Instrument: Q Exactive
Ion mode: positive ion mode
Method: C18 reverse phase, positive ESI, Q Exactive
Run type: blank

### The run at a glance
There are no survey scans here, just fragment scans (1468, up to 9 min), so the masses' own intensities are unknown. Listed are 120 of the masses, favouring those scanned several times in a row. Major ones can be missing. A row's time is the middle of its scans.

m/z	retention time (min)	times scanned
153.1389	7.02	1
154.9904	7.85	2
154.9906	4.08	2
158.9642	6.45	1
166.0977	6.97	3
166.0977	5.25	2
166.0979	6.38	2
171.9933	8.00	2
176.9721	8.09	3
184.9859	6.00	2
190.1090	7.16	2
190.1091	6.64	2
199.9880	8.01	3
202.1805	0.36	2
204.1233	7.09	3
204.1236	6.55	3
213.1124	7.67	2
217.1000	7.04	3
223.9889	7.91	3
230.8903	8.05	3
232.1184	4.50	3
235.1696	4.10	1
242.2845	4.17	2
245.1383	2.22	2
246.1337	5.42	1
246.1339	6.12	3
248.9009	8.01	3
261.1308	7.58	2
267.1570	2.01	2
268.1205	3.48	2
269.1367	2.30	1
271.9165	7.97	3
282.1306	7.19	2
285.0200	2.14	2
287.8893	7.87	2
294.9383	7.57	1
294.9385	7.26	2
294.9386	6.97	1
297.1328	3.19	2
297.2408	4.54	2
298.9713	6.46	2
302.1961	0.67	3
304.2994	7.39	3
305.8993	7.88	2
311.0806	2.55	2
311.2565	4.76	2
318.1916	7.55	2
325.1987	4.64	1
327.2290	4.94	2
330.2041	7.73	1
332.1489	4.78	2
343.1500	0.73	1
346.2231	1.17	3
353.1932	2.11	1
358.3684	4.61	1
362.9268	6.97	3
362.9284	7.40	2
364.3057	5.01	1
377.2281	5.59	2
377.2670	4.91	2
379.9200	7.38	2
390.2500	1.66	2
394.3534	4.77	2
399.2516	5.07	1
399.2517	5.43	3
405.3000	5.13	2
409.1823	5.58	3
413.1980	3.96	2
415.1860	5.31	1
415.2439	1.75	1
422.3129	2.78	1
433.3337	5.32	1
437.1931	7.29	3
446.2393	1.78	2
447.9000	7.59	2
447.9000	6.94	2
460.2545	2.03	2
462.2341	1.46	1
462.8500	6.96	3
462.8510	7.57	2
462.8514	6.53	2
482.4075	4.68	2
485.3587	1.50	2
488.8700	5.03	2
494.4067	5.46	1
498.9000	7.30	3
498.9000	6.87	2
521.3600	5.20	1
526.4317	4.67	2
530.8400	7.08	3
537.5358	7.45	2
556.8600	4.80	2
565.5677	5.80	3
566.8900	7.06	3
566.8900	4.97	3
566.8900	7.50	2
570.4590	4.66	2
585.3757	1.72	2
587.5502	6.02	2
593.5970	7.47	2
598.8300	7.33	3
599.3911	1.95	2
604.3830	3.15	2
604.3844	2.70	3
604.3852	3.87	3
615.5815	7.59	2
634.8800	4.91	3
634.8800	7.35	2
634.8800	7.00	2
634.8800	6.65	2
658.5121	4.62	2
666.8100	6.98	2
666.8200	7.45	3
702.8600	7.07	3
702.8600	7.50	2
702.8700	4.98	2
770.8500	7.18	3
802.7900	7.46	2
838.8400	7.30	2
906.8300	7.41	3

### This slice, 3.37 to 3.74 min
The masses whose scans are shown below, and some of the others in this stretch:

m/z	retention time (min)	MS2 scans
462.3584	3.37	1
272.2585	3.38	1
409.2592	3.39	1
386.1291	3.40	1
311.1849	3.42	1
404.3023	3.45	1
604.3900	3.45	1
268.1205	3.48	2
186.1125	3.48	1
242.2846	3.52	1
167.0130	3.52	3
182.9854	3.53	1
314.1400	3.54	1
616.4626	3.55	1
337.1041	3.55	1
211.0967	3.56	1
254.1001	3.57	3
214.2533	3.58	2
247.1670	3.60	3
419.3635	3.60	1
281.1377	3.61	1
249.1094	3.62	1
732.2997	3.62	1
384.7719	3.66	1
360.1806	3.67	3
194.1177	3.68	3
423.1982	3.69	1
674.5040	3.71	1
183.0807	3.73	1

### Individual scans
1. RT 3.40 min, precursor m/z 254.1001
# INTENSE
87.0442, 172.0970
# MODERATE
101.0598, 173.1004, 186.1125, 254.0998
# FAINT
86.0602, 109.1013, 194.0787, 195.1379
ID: Tentatively 2-[acetyl(2-acetyloxyethyl)amino]ethyl acetate, CC(=O)OCCN(CCOC(C)=O)C(C)=O (C10H17NO5, [M+Na]+).
Assigned peaks:
- 87.0442 C4H7O2+
- 101.0598 C5H9O2+
- 172.0970 C8H14NO3+
- 186.1125 C9H16NO3+
- 194.0787 C8H13NNaO3+
- 254.0998 C10H17NNaO5+ precursor
Chance of each structure for C10H17NO5 [M+Na]+:
- 2-[acetyl(2-acetyloxyethyl)amino]ethyl acetate, CC(=O)OCCN(CCOC(C)=O)C(C)=O (0.65)
- something else (0.35)

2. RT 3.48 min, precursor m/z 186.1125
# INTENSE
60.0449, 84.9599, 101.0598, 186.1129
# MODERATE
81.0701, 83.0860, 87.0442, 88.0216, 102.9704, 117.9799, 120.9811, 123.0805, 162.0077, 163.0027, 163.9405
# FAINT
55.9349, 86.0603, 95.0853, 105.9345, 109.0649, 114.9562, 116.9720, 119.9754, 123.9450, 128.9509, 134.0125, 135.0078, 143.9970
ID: Likely formula C9H15NO3 ([M+H]+, ion C9H16NO3+). This scan alone may not settle the call.
Assigned peaks:
- 60.0449 C2H6NO+
- 81.0701 C6H9+
- 83.0860 C6H11+
- 86.0603 C4H8NO+
- 87.0442 C4H7O2+
- 95.0853 C7H11+
- 101.0598 C5H9O2+
- 109.0649 C7H9O+
- 123.0805 C8H11O+
- 186.1129 C9H16NO3+ precursor

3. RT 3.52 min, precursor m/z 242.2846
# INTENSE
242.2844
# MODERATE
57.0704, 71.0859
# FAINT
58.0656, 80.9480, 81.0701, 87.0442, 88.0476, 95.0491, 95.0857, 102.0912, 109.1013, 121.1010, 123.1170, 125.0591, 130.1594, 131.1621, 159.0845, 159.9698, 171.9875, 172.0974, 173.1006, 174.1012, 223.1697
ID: Composition C16H36N+; not identified further.
Assigned peaks:
- 57.0704 C4H9+
- 71.0859 C5H11+
- 130.1594 C8H20N+
- 242.2844 C16H36N+ precursor

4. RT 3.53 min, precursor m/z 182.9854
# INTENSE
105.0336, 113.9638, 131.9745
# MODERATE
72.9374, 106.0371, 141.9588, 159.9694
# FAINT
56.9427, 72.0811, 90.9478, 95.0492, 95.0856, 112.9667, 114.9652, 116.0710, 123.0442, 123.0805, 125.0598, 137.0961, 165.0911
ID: Likely inorganic or metal-containing ion.

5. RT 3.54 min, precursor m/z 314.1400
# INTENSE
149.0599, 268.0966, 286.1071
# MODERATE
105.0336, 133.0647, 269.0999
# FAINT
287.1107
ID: Composition C18H20NO4+; not identified further.
Assigned peaks:
- 105.0336 C7H5O+
- 133.0647 C9H9O+
- 149.0599 C9H9O2+
- 268.0966 C16H14NO3+
- 286.1071 C16H16NO4+

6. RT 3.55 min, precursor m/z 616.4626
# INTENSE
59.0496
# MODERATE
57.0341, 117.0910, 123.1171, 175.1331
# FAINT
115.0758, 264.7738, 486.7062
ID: [M+NH4]+ of C30H62O11, probably PPG (10), CC(O)COC(C)COC(C)COC(C)COC(C)COC(C)COC(C)COC(C)COC(C)COC(C)CO.
Assigned peaks:
- 57.0341 C3H5O+
- 59.0496 C3H7O+
- 115.0758 C6H11O2+
- 117.0910 C6H13O2+
- 123.1171 C9H15+
- 175.1331 C9H19O3+
Chance of each structure for C30H62O11 [M+NH4]+:
- PPG (10), CC(O)COC(C)COC(C)COC(C)COC(C)COC(C)COC(C)COC(C)COC(C)COC(C)CO (0.79)
- CC(O)COC(C)COC(C)COC(C)COC(C)COCC(C)OCC(C)OCC(C)OCC(C)OCC(C)O (0.06)
- something else (0.15)

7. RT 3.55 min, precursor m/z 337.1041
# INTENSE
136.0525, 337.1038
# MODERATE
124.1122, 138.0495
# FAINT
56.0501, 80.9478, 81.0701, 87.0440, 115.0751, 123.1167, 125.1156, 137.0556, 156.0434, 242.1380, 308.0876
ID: Ion formula probably C18H18NaO5+. This scan alone may not settle the call.

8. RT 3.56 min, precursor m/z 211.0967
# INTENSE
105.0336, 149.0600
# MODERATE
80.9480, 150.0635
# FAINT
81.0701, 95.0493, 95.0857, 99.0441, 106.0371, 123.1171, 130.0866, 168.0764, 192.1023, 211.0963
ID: Tentatively 2-(2-Hydroxyethoxy)ethyl benzoate, O=C(OCCOCCO)c1ccccc1 or a related isomer (C11H14O4, [M+H]+).
Assigned peaks:
- 95.0857 C7H11+
- 105.0336 C7H5O+
- 149.0600 C9H9O2+
- 211.0963 C11H15O4+ precursor
Chance of each structure for C11H14O4 [M+H]+:
- 2-(2-Hydroxyethoxy)ethyl benzoate, O=C(OCCOCCO)c1ccccc1 (0.43)
- something else (0.57)

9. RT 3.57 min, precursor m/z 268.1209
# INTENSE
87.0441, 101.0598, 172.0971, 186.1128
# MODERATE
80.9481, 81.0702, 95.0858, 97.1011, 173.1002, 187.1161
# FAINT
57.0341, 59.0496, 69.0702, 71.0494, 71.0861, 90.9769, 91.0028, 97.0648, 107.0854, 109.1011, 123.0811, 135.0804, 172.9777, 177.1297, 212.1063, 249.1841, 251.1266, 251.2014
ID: Tentative formulas, best first: C10H22NO5S+ 0.42. Low-mass fragments fit 107.0854 C8H11+, 97.1011 C7H13+, 95.0858 C7H11+, 87.0441 C4H7O2+, 81.0702 C6H9+, 71.0861 C5H11+, 69.0702 C5H9+.

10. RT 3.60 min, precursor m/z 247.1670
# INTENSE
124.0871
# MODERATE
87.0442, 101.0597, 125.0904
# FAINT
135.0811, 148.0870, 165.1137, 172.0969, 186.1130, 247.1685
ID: Ion formula probably C12H19N6+. The call may need more than this one scan.
Assigned peaks:
- 124.0871 C6H10N3+
- 247.1685 C12H19N6+ precursor

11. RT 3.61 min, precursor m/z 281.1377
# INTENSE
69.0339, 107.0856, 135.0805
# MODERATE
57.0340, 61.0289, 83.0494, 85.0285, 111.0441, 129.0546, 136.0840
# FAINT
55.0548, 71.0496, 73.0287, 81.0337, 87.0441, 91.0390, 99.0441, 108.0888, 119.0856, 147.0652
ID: Composition C15H21O5+; not identified further.
Assigned peaks:
- 57.0340 C3H5O+
- 61.0289 C2H5O2+
- 69.0339 C4H5O+
- 81.0337 C5H5O+
- 83.0494 C5H7O+
- 85.0285 C4H5O2+
- 91.0390 C3H7O3+
- 99.0441 C5H7O2+
- 107.0856 C8H11+
- 111.0441 C6H7O2+
- 119.0856 C9H11+
- 129.0546 C6H9O3+
- 135.0805 C9H11O+
- 147.0652 C6H11O4+
Chance of each structure for C15H22O6 [M+H-H2O]+:
- Cc1ccc(C2OC(CO)C(O)C(C(O)CO)O2)cc1C (0.27)
- Cc1ccc(C2OCC(O)C(C(O)C(O)CO)O2)cc1C (0.09)
- Cc1ccc(C2OCC(O)C(C(O)C(O)CO)O2)c(C)c1 (0.07)
- something else (0.57)

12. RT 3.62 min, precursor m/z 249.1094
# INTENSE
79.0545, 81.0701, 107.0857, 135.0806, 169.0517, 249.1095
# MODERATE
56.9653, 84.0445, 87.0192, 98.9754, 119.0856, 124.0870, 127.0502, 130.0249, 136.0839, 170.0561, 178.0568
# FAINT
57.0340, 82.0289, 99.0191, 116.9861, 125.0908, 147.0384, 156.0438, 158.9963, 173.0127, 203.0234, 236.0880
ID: Ion formula probably C12H18NaO4+.
Assigned peaks:
- 79.0545 C6H7+
- 81.0701 C6H9+
- 107.0857 C8H11+
- 119.0856 C9H11+
- 135.0806 C9H11O+
- 249.1095 C12H18NaO4+ precursor

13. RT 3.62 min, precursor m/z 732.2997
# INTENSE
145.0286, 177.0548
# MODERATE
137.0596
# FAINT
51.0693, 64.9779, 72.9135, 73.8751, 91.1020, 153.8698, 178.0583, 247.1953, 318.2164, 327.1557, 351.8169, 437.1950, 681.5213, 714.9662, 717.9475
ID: Ion formula probably C40H46NO12+. This ion alone may not settle the call.
Assigned peaks:
- 137.0596 C8H9O2+
- 145.0286 C9H5O2+
- 177.0548 C10H9O3+
- 437.1950 C26H29O6+

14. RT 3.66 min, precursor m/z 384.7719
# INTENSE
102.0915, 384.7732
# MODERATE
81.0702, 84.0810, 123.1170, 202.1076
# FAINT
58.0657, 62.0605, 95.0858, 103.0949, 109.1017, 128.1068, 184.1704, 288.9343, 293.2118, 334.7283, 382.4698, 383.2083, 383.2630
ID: Low-mass fragments fit 123.1170 C9H15+, 84.0810 C5H10N+, 81.0702 C6H9+.

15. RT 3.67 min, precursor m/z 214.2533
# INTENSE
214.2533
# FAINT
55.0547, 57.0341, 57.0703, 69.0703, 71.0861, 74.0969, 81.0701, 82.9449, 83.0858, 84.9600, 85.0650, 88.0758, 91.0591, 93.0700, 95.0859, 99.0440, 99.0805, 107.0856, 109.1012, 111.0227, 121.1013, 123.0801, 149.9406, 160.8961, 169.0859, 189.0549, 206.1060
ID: Composition C14H32N+; not identified further.

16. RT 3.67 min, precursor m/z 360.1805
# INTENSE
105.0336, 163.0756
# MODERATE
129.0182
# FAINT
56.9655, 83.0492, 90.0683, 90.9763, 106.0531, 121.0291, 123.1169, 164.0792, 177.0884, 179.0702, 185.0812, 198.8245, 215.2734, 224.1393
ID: Tentatively Di(propylene glycol) dibenzoate, CC(COCC(C)OC(=O)c1ccccc1)OC(=O)c1ccccc1 (C20H22O5, [M+NH4]+).
Assigned peaks:
- 105.0336 C7H5O+
- 123.1169 C9H15+
- 129.0182 C5H5O4+
- 163.0756 C10H11O2+
- 185.0812 C9H13O4+
Chance of each structure for C20H22O5 [M+NH4]+:
- Di(propylene glycol) dibenzoate, CC(COCC(C)OC(=O)c1ccccc1)OC(=O)c1ccccc1 (0.60)
- 2-(2-benzoyloxypropoxy)propyl benzoate, CC(COC(=O)c1ccccc1)OCC(C)OC(=O)c1ccccc1 (0.14)
- 2-(1-benzoyloxypropan-2-yloxy)propyl benzoate, CC(COC(=O)c1ccccc1)OC(C)COC(=O)c1ccccc1 (0.06)
- 3-(3-benzoyloxypropoxy)propyl benzoate, O=C(OCCCOCCCOC(=O)c1ccccc1)c1ccccc1 (0.04)
- something else (0.16)

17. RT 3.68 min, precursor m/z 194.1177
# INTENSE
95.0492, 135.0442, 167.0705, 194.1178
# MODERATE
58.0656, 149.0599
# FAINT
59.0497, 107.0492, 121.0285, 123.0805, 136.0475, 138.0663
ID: Likely formula C11H15NO2 ([M+H]+, ion C11H16NO2+).
Assigned peaks:
- 58.0656 C3H8N+
- 95.0492 C6H7O+
- 107.0492 C7H7O+
- 121.0285 C7H5O2+
- 123.0805 C8H11O+
- 135.0442 C8H7O2+
- 149.0599 C9H9O2+
- 194.1178 C11H16NO2+ precursor

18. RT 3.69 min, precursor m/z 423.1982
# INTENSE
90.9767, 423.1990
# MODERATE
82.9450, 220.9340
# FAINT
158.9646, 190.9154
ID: Composition C20H32NaO8+; not identified further. This ion alone may not settle the call.

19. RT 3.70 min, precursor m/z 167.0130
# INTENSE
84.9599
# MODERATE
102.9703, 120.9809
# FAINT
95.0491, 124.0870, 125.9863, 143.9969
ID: Likely inorganic or metal-containing ion.

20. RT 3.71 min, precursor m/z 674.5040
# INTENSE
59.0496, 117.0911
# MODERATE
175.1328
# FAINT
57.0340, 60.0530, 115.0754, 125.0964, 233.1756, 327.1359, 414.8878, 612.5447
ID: PPG (11), CC(O)COC(C)COC(C)COC(C)COC(C)COC(C)COC(C)COC(C)COC(C)COC(C)COC(C)CO; C33H68O12, [M+NH4]+. No standard was run.
Assigned peaks:
- 57.0340 C3H5O+
- 59.0496 C3H7O+
- 117.0911 C6H13O2+
- 175.1328 C9H19O3+
Chance of each structure for C33H68O12 [M+NH4]+:
- PPG (11), CC(O)COC(C)COC(C)COC(C)COC(C)COC(C)COC(C)COC(C)COC(C)COC(C)COC(C)CO (0.94)
- something else (0.06)

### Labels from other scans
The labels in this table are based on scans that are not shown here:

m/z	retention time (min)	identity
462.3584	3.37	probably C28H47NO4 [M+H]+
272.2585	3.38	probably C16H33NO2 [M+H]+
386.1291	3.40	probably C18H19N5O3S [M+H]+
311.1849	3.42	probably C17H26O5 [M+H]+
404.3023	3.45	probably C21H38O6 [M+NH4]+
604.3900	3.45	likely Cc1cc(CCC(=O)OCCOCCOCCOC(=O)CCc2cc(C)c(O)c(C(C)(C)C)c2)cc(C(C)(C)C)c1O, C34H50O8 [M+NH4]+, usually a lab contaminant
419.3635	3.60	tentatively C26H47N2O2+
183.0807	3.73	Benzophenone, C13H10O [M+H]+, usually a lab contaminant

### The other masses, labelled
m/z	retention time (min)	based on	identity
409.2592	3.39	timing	probably [M+Na]+ of the molecule that gives 404.3023 (C21H38O6)
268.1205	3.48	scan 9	not assigned
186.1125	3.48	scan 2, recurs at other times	probably C9H15NO3 [M+H]+ (perhaps background, or a peak's tail)
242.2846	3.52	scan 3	C16H36N+
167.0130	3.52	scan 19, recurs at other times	probably an inorganic or metal-containing ion (perhaps background, or a peak's tail)
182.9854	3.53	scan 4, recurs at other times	probably an inorganic or metal-containing ion (perhaps background, or a peak's tail)
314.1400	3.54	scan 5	C18H20NO4+
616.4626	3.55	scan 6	likely PPG (10), C30H62O11 [M+NH4]+, usually a lab contaminant
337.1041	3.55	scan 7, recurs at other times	tentatively C18H18NaO5+ (perhaps background, or a peak's tail)
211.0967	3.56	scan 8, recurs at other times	tentatively 2-(2-Hydroxyethoxy)ethyl benzoate or an isomer, C11H14O4 [M+H]+, usually a lab contaminant (perhaps background, or a peak's tail)
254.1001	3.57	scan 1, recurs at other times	tentatively 2-[acetyl(2-acetyloxyethyl)amino]ethyl acetate, C10H17NO5 [M+Na]+, usually a lab contaminant (perhaps background, or a peak's tail)
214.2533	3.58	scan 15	probably C14H32N+
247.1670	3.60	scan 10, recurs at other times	tentatively C12H19N6+ (perhaps background, or a peak's tail)
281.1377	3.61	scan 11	C15H21O5+
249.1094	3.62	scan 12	tentatively C12H18NaO4+
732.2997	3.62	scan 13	tentatively C40H46NO12+
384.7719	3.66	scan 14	not assigned
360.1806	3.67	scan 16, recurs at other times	tentatively Di(propylene glycol) dibenzoate, C20H22O5 [M+NH4]+, usually a lab contaminant (perhaps background, or a peak's tail)
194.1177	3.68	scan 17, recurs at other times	probably C11H15NO2 [M+H]+ (perhaps background, or a peak's tail)
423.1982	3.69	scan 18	probably C20H32NaO8+
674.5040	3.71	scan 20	PPG (11), C33H68O12 [M+NH4]+, usually a lab contaminant

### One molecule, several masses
- At 3.45 min, 2 masses probably come from one molecule, C21H38O6: 404.3023 [M+NH4]+ and 409.2592 [M+Na]+.